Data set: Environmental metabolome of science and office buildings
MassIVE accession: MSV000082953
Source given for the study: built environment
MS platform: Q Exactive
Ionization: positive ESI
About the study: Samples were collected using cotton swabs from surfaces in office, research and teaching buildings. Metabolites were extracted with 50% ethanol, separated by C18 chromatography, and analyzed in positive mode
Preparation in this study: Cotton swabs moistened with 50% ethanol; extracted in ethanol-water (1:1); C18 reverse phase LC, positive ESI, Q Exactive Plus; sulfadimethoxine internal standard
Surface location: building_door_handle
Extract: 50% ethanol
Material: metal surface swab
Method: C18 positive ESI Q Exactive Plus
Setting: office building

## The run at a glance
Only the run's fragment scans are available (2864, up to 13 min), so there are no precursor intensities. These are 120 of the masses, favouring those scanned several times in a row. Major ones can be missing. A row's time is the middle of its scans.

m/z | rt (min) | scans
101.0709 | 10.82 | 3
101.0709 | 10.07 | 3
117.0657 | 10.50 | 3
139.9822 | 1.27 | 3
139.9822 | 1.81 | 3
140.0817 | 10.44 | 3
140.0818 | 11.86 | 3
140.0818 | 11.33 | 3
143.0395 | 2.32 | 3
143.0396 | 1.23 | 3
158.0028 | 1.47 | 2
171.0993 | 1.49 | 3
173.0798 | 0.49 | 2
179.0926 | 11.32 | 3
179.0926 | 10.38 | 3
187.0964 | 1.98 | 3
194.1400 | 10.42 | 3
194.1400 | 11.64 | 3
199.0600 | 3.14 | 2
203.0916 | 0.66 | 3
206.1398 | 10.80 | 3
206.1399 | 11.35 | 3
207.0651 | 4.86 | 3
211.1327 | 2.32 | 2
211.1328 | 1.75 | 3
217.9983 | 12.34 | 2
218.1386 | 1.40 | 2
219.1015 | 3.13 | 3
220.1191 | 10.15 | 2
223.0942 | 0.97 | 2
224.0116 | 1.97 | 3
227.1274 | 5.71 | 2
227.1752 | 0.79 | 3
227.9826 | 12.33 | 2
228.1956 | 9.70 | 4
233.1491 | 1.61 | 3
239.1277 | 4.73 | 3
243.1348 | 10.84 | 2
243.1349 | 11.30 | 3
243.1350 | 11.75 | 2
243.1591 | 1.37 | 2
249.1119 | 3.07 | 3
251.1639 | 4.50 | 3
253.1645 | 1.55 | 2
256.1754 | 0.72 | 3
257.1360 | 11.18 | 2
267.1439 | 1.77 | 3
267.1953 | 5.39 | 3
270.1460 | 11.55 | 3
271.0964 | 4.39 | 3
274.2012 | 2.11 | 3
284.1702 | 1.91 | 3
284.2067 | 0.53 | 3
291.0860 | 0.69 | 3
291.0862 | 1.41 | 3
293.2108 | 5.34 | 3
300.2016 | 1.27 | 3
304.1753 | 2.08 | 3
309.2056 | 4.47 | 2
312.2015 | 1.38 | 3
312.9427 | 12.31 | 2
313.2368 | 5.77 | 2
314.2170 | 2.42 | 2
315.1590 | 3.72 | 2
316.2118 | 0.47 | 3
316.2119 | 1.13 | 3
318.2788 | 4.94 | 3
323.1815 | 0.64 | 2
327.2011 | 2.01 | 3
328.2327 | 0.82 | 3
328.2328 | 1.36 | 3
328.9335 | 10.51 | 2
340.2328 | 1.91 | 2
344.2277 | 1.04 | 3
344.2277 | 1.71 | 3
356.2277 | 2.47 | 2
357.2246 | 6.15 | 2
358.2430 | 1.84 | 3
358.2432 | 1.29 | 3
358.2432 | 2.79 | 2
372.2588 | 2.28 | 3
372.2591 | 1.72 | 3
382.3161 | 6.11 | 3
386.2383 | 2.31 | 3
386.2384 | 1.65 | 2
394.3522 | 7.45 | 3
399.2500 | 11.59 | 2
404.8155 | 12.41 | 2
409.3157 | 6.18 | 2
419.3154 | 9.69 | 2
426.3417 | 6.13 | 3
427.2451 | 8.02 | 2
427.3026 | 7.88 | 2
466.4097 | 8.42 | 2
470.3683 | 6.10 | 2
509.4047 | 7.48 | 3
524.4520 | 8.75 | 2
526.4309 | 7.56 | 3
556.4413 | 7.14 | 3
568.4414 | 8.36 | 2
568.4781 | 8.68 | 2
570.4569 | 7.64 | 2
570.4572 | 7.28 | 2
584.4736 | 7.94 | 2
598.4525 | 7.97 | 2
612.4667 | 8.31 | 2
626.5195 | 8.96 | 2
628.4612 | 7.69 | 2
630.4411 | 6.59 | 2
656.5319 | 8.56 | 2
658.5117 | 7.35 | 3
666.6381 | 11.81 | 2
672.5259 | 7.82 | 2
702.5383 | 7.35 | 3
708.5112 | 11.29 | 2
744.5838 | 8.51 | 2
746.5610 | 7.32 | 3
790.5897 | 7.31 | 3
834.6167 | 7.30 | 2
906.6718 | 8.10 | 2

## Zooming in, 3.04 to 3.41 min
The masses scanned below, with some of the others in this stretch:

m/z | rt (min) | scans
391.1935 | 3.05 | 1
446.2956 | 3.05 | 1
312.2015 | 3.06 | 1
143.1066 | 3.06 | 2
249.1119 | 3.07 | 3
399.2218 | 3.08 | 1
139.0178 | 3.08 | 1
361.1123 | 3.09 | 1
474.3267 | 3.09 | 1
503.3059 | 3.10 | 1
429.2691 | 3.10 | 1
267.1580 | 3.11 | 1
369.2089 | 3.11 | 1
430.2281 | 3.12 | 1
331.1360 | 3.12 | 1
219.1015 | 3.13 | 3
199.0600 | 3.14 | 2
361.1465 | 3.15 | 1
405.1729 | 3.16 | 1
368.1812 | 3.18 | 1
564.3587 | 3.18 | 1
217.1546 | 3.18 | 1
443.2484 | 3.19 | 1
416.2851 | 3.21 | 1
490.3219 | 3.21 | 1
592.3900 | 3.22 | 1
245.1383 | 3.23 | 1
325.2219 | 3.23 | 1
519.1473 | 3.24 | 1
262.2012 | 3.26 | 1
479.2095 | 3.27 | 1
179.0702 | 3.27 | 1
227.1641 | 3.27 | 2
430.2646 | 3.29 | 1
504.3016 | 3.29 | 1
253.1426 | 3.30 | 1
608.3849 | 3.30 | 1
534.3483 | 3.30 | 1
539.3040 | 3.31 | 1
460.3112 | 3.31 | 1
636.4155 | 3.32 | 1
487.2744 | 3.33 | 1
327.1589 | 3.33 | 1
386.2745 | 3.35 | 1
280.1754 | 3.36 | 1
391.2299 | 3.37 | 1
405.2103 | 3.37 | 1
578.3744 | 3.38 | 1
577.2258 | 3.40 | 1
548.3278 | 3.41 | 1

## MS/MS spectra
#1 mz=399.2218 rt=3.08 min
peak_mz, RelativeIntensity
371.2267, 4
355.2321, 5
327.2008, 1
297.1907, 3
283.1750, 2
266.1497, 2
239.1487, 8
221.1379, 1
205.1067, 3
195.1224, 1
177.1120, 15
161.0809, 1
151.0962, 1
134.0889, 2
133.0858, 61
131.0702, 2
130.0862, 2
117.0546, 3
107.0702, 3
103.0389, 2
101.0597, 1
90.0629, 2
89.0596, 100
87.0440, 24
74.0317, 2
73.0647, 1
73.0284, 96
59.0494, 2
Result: Ion C17H35O10+, likely [M+H]+ of C17H34O10; structure open. Confidence 0.91.
Peak assignments: m/z 371.2267 C16H35O9+ | m/z 355.2321 C16H35O8+ | m/z 239.1487 C10H23O6+ | m/z 177.1120 C8H17O4+ | m/z 133.0858 C6H13O3+ | m/z 89.0596 C4H9O2+ | m/z 87.0440 C4H7O2+ | m/z 73.0284 C3H5O2+
Chance of each structure for C17H34O10 [M+H]+: 0.17 O=COCCOCCOCCOCCOCCOCCOCCOCCO (in silico) | 0.15 O=C(O)CCOCCOCCOCCOCCOCCOCCOCCO | 0.68 none of these

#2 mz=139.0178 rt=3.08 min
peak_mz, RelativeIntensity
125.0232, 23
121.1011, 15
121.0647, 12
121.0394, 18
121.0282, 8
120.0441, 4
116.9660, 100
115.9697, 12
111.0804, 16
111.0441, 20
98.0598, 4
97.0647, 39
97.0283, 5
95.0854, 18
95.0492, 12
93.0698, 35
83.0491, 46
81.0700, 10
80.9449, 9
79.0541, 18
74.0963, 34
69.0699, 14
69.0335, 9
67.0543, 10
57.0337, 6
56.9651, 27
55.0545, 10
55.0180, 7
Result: Small ions: 57.0337 C3H5O+, 55.0545 C4H7+.

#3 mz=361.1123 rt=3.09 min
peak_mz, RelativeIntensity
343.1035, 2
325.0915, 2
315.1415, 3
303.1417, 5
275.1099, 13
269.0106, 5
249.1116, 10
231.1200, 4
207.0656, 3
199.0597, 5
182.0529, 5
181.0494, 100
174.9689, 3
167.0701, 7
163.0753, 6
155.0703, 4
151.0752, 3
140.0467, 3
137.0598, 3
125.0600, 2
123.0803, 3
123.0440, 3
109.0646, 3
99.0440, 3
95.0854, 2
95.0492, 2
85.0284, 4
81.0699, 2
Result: Tentatively COc1cc(C(=O)OCC2OC(O)C(O)C(O)C2O)cc(OC)c1O or a related isomer (C15H20O10, [M+H]+). Confidence 0.50.
Peak assignments: m/z 249.1116 C14H17O4+ | m/z 199.0597 C9H11O5+ | m/z 181.0494 C9H9O4+ | m/z 167.0701 C9H11O3+ | m/z 163.0753 C10H11O2+ | m/z 155.0703 C8H11O3+
Chance of each structure for C15H20O10 [M+H]+: 0.35 COc1cc(C(=O)OCC2OC(O)C(O)C(O)C2O)cc(OC)c1O | 0.65 none of these

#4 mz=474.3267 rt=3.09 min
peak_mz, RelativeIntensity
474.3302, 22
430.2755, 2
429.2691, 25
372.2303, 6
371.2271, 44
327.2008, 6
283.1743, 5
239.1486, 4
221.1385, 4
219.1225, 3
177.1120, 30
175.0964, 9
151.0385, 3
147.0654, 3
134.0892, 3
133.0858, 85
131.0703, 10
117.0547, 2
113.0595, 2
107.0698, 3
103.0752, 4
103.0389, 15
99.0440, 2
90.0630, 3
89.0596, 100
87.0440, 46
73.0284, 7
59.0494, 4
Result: Ion C21H48NO10+, likely [M+NH4]+ of C21H44O10; structure open. Confidence 0.90. Class: Organooxygen compounds.
Peak assignments: m/z 474.3302 C21H48NO10+ precursor | m/z 429.2691 C19H41O10+ | m/z 371.2271 C16H35O9+ | m/z 327.2008 C14H31O8+ | m/z 283.1743 C12H27O7+ | m/z 221.1385 C10H21O5+ | m/z 177.1120 C8H17O4+ | m/z 175.0964 C8H15O4+ | m/z 133.0858 C6H13O3+ | m/z 131.0703 C6H11O3+ | m/z 103.0389 C4H7O3+ | m/z 89.0596 C4H9O2+ | m/z 87.0440 C4H7O2+ | m/z 73.0284 C3H5O2+ | m/z 59.0494 C3H7O+
Chance of each structure for C21H44O10 [M+NH4]+: 0.10 CCCOCCOCCOCCOCCOCCOCCOCCOCCOCCO | 0.08 CC(O)COC(C)COC(C)COCCOCCOCCOCCOCCOCCO (in silico) | 0.07 CC(CO)OCC(C)OCC(C)OCCOCCOCCOCCOCCOCCO (in silico) | 0.03 CC(C)OCCOCCOCCOCCOCCOCCOCCOCCOCCO | 0.72 none of these

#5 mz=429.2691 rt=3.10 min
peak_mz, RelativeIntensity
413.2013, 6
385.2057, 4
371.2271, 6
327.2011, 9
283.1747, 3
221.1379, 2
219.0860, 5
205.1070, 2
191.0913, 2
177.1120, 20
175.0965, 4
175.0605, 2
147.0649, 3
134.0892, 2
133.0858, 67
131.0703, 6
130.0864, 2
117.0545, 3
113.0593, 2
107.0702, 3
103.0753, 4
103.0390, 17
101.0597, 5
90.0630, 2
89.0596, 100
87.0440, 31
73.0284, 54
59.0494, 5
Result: Ion C19H41O10+, likely [M+H]+ of C19H40O10; structure open. Confidence 0.83. Class: Organooxygen compounds.
Peak assignments: m/z 385.2057 C16H33O10+ | m/z 371.2271 C16H35O9+ | m/z 327.2011 C14H31O8+ | m/z 219.0860 C9H15O6+ | m/z 177.1120 C8H17O4+ | m/z 133.0858 C6H13O3+ | m/z 131.0703 C6H11O3+ | m/z 103.0753 C5H11O2+ | m/z 103.0390 C4H7O3+ | m/z 101.0597 C5H9O2+ | m/z 89.0596 C4H9O2+ | m/z 87.0440 C4H7O2+ | m/z 73.0284 C3H5O2+ | m/z 59.0494 C3H7O+
Chance of each structure for C19H40O10 [M+H]+: 0.13 CC(O)COCCOCCOCCOCCOCCOCCOCCOCCO | 0.06 CC(CO)OCCOCCOCCOCCOCCOCCOCCOCCO (in silico) | 0.04 OCCCOCCOCCOCCOCCOCCOCCOCCOCCO (in silico) | 0.04 nonaethylene glycol monomethyl ether, COCCOCCOCCOCCOCCOCCOCCOCCOCCO | 0.73 none of these

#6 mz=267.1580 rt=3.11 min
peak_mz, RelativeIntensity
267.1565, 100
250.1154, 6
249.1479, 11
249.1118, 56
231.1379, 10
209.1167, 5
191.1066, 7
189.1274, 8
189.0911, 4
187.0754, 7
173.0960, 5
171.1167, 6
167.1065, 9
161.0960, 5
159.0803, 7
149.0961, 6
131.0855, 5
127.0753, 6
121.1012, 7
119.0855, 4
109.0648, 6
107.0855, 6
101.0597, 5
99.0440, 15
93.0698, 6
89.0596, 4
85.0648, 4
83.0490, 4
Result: Precursor loses H2O to 249.1479, 2 H2O to 231.1379, C6H10O4 to 121.1012. Small ions: 167.1065 C10H15O2+, 149.0961 C10H13O+, 131.0855 C10H11+, 127.0753 C7H11O2+, 121.1012 C9H13+, 119.0855 C9H11+, 109.0648 C7H9O+, 107.0855 C8H11+, 101.0597 C5H9O2+, 99.0440 C5H7O2+, 93.0698 C7H9+, 89.0596 C4H9O2+, 85.0648 C5H9O+, 83.0490 C5H7O+.

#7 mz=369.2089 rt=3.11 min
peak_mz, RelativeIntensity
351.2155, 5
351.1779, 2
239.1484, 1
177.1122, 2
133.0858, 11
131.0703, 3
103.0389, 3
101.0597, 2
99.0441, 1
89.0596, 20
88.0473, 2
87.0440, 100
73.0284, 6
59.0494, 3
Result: Formula candidates: C20H33O4S+ 0.45. Small ions: 133.0858 C6H13O3+, 89.0596 C4H9O2+, 87.0440 C4H7O2+, 73.0284 C3H5O2+.

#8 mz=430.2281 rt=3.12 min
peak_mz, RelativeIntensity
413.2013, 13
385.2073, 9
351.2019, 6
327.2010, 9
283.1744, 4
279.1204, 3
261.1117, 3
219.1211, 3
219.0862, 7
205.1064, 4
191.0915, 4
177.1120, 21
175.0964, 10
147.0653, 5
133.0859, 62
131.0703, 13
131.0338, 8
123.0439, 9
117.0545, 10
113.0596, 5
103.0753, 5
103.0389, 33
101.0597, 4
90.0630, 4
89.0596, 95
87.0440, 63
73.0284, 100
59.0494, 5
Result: Ion C17H36NO11+, likely [M+NH4]+ of C17H32O11; structure open. Confidence 0.88.
Peak assignments: m/z 413.2013 C17H33O11+ | m/z 385.2073 C16H33O10+ | m/z 351.2019 C16H31O8+ | m/z 327.2010 C14H31O8+ | m/z 283.1744 C12H27O7+ | m/z 219.0862 C9H15O6+ | m/z 191.0915 C8H15O5+ | m/z 177.1120 C8H17O4+ | m/z 175.0964 C8H15O4+ | m/z 147.0653 C6H11O4+ | m/z 133.0859 C6H13O3+ | m/z 131.0703 C6H11O3+ | m/z 131.0338 C5H7O4+ | m/z 123.0439 C7H7O2+ | m/z 117.0545 C5H9O3+ | m/z 113.0596 C6H9O2+ | m/z 103.0753 C5H11O2+ | m/z 103.0389 C4H7O3+ | m/z 101.0597 C5H9O2+ | m/z 89.0596 C4H9O2+ | m/z 87.0440 C4H7O2+ | m/z 73.0284 C3H5O2+ | m/z 59.0494 C3H7O+

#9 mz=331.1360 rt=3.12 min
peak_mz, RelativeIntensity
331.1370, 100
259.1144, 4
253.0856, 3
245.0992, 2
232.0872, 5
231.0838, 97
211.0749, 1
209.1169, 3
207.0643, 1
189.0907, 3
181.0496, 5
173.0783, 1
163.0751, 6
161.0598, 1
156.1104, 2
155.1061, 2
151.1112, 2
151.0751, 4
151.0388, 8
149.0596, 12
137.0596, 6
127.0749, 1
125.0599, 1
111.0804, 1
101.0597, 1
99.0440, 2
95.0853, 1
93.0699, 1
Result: Formula candidates: C19H23O3S+ 0.65; C13H24NaO8+ 0.22. If C19H23O3S+: assigned product ions: 231.0838 C14H15OS+, 163.0751 C10H11O2+, 151.0388 C8H7O3+, 149.0596 C9H9O2+, 137.0596 C8H9O2+.

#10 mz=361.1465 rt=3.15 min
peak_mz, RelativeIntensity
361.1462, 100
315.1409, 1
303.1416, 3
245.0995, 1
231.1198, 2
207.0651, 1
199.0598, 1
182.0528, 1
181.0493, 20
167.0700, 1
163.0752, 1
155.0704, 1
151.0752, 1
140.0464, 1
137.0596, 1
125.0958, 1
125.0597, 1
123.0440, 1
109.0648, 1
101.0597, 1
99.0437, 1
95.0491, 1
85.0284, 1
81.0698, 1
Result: Ion formula probably C14H26NaO9+. Another ion of the same compound would help confirm this. Confidence 0.72.
Peak assignments: m/z 361.1462 C14H26NaO9+ precursor | m/z 315.1409 C13H24NaO7+ | m/z 303.1416 C12H24NaO7+ | m/z 245.0995 C9H18NaO6+ | m/z 231.1198 C9H20NaO5+ | m/z 207.0651 C11H11O4+ | m/z 181.0493 C9H9O4+ | m/z 167.0700 C9H11O3+ | m/z 163.0752 C10H11O2+ | m/z 155.0704 C8H11O3+ | m/z 123.0440 C7H7O2+ | m/z 99.0437 C5H7O2+

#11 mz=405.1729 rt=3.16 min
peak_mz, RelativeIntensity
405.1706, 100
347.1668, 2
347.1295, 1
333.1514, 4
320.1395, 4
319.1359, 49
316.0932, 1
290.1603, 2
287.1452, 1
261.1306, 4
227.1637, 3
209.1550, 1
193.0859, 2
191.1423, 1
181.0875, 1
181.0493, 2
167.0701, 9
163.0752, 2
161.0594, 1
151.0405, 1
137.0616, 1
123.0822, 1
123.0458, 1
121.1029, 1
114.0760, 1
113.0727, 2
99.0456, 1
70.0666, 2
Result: Not annotated.

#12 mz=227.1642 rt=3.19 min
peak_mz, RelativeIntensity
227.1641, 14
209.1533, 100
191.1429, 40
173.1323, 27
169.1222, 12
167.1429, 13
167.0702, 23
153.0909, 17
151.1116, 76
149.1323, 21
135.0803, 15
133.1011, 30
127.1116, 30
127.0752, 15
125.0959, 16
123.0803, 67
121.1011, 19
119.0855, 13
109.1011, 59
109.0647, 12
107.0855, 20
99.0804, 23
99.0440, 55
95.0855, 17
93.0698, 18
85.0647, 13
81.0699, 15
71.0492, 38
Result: Ion C13H23O3+, likely [M+H]+ of C13H22O3; structure open. Confidence 0.88.
Peak assignments: m/z 227.1641 C13H23O3+ precursor | m/z 209.1533 C13H21O2+ | m/z 191.1429 C13H19O+ | m/z 173.1323 C13H17+ | m/z 169.1222 C10H17O2+ | m/z 167.1429 C11H19O+ | m/z 153.0909 C9H13O2+ | m/z 151.1116 C10H15O+ | m/z 149.1323 C11H17+ | m/z 133.1011 C10H13+ | m/z 127.1116 C8H15O+ | m/z 127.0752 C7H11O2+ | m/z 125.0959 C8H13O+ | m/z 123.0803 C8H11O+ | m/z 121.1011 C9H13+ | m/z 119.0855 C9H11+ | m/z 109.1011 C8H13+ | m/z 109.0647 C7H9O+ | m/z 107.0855 C8H11+ | m/z 99.0804 C6H11O+ | m/z 99.0440 C5H7O2+ | m/z 95.0855 C7H11+ | m/z 93.0698 C7H9+ | m/z 85.0647 C5H9O+ | m/z 81.0699 C6H9+ | m/z 71.0492 C4H7O+
Chance of each structure for C13H22O3 [M+H]+: 0.16 6,6-dimethyl-2,5,10-undecanetrione, CC(=O)CCCC(C)(C)C(=O)CCC(C)=O | 0.84 none of these

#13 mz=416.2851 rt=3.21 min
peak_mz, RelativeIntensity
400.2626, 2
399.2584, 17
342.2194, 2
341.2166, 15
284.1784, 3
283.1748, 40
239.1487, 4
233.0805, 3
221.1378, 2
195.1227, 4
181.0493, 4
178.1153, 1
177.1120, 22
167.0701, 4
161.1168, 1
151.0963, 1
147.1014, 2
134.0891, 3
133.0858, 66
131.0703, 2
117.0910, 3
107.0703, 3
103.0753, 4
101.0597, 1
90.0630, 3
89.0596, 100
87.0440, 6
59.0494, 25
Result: Ion C18H42NO9+, likely [M+NH4]+ of C18H38O9; structure open. Confidence 0.97. Class: Organooxygen compounds.
Peak assignments: m/z 399.2584 C18H39O9+ | m/z 341.2166 C15H33O8+ | m/z 283.1748 C12H27O7+ | m/z 181.0493 C9H9O4+ | m/z 177.1120 C8H17O4+ | m/z 167.0701 C9H11O3+ | m/z 133.0858 C6H13O3+ | m/z 89.0596 C4H9O2+ | m/z 87.0440 C4H7O2+ | m/z 59.0494 C3H7O+
Chance of each structure for C18H38O9 [M+NH4]+: 0.13 CC(O)COC(C)COCCOCCOCCOCCOCCOCCO (in silico) | 0.05 COCCOCCOCCOCCOCCOCCOCCOCCCO | 0.05 COCCOCCOCCOCCOCCOCCOCCOCCOC | 0.03 CC(CO)OCC(C)OCCOCCOCCOCCOCCOCCO (in silico) | 0.74 none of these

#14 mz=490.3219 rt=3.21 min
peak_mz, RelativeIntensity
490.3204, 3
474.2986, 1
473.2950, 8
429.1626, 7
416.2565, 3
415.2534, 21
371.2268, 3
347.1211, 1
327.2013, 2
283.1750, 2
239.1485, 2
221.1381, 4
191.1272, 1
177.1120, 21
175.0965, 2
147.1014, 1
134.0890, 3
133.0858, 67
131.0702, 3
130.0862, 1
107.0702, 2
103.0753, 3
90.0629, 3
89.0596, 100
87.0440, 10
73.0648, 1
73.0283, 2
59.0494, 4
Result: Ion C21H48NO11+, likely [M+NH4]+ of C21H44O11; structure open. Confidence 0.96. Class: Organooxygen compounds.
Peak assignments: m/z 490.3204 C21H48NO11+ precursor | m/z 473.2950 C21H45O11+ | m/z 415.2534 C18H39O10+ | m/z 221.1381 C10H21O5+ | m/z 177.1120 C8H17O4+ | m/z 133.0858 C6H13O3+ | m/z 89.0596 C4H9O2+ | m/z 87.0440 C4H7O2+

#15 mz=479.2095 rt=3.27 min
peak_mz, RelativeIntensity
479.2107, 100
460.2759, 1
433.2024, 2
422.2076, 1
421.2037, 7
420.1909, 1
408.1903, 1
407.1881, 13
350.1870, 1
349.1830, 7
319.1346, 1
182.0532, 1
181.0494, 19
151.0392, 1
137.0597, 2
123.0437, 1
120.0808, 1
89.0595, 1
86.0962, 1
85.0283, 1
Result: Small ions: 137.0597 C8H9O2+, 89.0595 C4H9O2+.

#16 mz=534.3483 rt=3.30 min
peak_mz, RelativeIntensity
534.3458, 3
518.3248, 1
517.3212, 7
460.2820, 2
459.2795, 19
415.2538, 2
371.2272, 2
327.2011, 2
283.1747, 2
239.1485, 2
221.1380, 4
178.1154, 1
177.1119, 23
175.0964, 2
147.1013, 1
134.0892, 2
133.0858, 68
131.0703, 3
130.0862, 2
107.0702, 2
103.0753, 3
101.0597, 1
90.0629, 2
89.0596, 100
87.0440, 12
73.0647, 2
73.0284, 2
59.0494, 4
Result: Ion C23H52NO12+, likely [M+NH4]+ of C23H48O12; structure open. Confidence 0.98. Class: Organooxygen compounds.
Peak assignments: m/z 534.3458 C23H52NO12+ precursor | m/z 517.3212 C23H49O12+ | m/z 459.2795 C20H43O11+ | m/z 221.1380 C10H21O5+ | m/z 177.1119 C8H17O4+ | m/z 133.0858 C6H13O3+ | m/z 89.0596 C4H9O2+ | m/z 87.0440 C4H7O2+

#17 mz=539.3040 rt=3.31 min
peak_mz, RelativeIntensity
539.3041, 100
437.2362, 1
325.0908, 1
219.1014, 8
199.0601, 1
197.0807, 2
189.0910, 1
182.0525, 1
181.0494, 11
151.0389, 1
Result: Appears at about the same time as scan 16, and the two masses fit one molecule, C23H48O12, as [M+NH4]+ there and [M+Na]+ here. That would make the ion C23H48NaO12+.
Peak assignments: m/z 539.3041 C23H48NaO12+ precursor | m/z 437.2362 C18H38NaO10+ | m/z 219.1014 C13H15O3+ | m/z 199.0601 C9H11O5+ | m/z 197.0807 C10H13O4+ | m/z 189.0910 C12H13O2+ | m/z 181.0494 C9H9O4+ | m/z 151.0389 C8H7O3+

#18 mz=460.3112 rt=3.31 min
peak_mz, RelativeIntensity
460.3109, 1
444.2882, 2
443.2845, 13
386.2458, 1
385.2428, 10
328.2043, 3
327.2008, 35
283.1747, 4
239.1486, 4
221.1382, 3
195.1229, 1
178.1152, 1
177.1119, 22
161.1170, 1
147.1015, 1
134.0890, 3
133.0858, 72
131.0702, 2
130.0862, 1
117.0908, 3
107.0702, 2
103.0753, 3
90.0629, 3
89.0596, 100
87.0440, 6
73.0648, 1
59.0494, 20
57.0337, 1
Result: Ion C20H46NO10+, likely [M+NH4]+ of C20H42O10; structure open. Confidence 0.98. Class: Organooxygen compounds.
Peak assignments: m/z 460.3109 C20H46NO10+ precursor | m/z 443.2845 C20H43O10+ | m/z 385.2428 C17H37O9+ | m/z 327.2008 C14H31O8+ | m/z 283.1747 C12H27O7+ | m/z 177.1119 C8H17O4+ | m/z 133.0858 C6H13O3+ | m/z 89.0596 C4H9O2+ | m/z 87.0440 C4H7O2+ | m/z 59.0494 C3H7O+
Chance of each structure for C20H42O10 [M+NH4]+: 0.09 CC(O)COC(C)COCCOCCOCCOCCOCCOCCOCCO (in silico) | 0.06 CC(CO)OCC(C)OCCOCCOCCOCCOCCOCCOCCO (in silico) | 0.85 none of these

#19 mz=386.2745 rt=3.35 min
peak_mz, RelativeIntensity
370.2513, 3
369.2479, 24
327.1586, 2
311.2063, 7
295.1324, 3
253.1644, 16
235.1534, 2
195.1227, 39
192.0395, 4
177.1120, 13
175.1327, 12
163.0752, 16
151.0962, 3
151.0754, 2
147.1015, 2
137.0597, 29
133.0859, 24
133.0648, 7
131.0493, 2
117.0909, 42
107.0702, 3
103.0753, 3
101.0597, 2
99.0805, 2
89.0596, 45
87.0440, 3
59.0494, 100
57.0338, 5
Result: Ion C17H40NO8+, likely [M+NH4]+ of C17H36O8; structure open. Confidence 0.99. Class: Organooxygen compounds.
Peak assignments: m/z 369.2479 C17H37O8+ | m/z 311.2063 C14H31O7+ | m/z 253.1644 C11H25O6+ | m/z 195.1227 C8H19O5+ | m/z 177.1120 C8H17O4+ | m/z 175.1327 C9H19O3+ | m/z 163.0752 C10H11O2+ | m/z 137.0597 C8H9O2+ | m/z 133.0859 C6H13O3+ | m/z 133.0648 C9H9O+ | m/z 117.0909 C6H13O2+ | m/z 89.0596 C4H9O2+ | m/z 59.0494 C3H7O+ | m/z 57.0338 C3H5O+
Chance of each structure for C17H36O8 [M+NH4]+: 0.12 CC(CO)OCC(C)OCC(C)OCCOCCOCCOCCO (in silico) | 0.88 none of these

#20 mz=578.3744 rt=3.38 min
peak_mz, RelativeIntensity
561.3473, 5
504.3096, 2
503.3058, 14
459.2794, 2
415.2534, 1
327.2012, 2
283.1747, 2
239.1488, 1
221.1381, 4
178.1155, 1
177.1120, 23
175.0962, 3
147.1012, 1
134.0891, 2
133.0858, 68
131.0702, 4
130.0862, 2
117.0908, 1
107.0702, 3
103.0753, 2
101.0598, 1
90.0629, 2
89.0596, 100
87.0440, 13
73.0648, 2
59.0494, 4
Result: Ion C25H56NO13+, likely [M+NH4]+ of C25H52O13; structure open. Confidence 0.99. Class: Organooxygen compounds.
Peak assignments: m/z 561.3473 C25H53O13+ | m/z 503.3058 C22H47O12+ | m/z 221.1381 C10H21O5+ | m/z 177.1120 C8H17O4+ | m/z 133.0858 C6H13O3+ | m/z 131.0702 C6H11O3+ | m/z 89.0596 C4H9O2+ | m/z 87.0440 C4H7O2+

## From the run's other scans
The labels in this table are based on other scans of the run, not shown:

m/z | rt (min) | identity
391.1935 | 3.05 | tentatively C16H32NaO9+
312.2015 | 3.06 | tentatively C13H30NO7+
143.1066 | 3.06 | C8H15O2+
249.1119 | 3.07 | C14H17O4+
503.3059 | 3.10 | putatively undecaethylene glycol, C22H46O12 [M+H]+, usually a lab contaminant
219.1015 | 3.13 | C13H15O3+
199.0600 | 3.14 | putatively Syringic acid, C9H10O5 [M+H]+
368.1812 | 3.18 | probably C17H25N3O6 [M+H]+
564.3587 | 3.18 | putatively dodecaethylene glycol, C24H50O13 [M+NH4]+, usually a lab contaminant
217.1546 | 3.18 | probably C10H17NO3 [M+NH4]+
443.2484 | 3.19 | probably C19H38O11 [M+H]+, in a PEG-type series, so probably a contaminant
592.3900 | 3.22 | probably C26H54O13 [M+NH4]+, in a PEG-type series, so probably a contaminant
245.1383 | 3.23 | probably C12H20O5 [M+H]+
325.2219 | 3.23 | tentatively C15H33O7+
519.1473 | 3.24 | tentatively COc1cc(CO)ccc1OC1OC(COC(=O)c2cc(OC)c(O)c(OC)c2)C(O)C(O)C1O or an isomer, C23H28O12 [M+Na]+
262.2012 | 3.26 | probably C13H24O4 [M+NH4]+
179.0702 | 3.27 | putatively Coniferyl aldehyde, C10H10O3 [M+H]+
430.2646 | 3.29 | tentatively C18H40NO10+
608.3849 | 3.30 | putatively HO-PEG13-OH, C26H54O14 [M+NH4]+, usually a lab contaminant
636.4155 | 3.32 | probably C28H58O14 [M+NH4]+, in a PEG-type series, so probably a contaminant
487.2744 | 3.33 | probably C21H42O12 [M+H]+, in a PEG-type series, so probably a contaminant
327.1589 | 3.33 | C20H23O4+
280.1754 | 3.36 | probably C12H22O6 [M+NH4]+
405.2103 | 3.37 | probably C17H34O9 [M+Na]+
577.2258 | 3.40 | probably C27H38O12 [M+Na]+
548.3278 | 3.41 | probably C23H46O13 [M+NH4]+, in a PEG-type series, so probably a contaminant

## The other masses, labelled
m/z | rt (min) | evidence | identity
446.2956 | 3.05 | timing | probably [M+NH4]+ of the molecule that gives 429.2691 (C19H40O10)
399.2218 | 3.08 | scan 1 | probably C17H34O10 [M+H]+, in a PEG-type series, so probably a contaminant
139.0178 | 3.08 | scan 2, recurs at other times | unknown (perhaps background, or a peak's tail)
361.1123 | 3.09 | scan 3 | tentatively COc1cc(C(=O)OCC2OC(O)C(O)C(O)C2O)cc(OC)c1O or an isomer, C15H20O10 [M+H]+
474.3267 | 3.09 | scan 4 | probably C21H44O10 [M+NH4]+, in a PEG-type series, so probably a contaminant
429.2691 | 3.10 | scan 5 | probably C19H40O10 [M+H]+
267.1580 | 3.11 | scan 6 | unknown
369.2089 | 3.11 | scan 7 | unknown
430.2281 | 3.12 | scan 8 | probably C17H32O11 [M+NH4]+
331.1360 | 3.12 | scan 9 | unknown
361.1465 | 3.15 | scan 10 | tentatively C14H26NaO9+
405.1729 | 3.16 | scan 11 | unknown
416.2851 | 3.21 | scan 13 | probably C18H38O9 [M+NH4]+, in a PEG-type series, so probably a contaminant
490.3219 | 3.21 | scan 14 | probably C21H44O11 [M+NH4]+
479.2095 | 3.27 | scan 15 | unknown
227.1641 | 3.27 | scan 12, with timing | probably [M+H-H2O]+ of the molecule that gives 262.2012 (C13H24O4)
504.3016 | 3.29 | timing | probably [M+NH4]+ of the molecule that gives 487.2744 (C21H42O12), in a PEG-type series, so probably a contaminant
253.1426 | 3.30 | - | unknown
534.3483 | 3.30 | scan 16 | probably C23H48O12 [M+NH4]+
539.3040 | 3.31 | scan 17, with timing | probably [M+Na]+ of the molecule that gives 534.3483 (C23H48O12)
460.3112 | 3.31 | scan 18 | probably C20H42O10 [M+NH4]+, in a PEG-type series, so probably a contaminant
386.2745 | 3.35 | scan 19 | probably C17H36O8 [M+NH4]+, in a PEG-type series, so probably a contaminant
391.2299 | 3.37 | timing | probably [M+Na]+ of the molecule that gives 386.2745 (C17H36O8), in a PEG-type series, so probably a contaminant
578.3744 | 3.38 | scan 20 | probably C25H52O13 [M+NH4]+

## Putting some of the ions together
- At 3.10 min, 2 masses probably come from one molecule, C19H40O10: 429.2691 [M+H]+ and 446.2956 [M+NH4]+.
- At 3.26 min, 2 masses probably come from one molecule, C13H24O4: 262.2012 [M+NH4]+ and 227.1641 [M+H-H2O]+.
- At 3.30 min, 2 masses probably come from one molecule, C23H48O12: 534.3483 [M+NH4]+ and 539.3040 [M+Na]+.
- At 3.33 min, 2 masses probably come from one molecule, C21H42O12, in a PEG-type series, so probably a contaminant: 487.2744 [M+H]+ and 504.3016 [M+NH4]+.
- At 3.35 min, 2 masses probably come from one molecule, C17H36O8, in a PEG-type series, so probably a contaminant: 386.2745 [M+NH4]+ and 391.2299 [M+Na]+.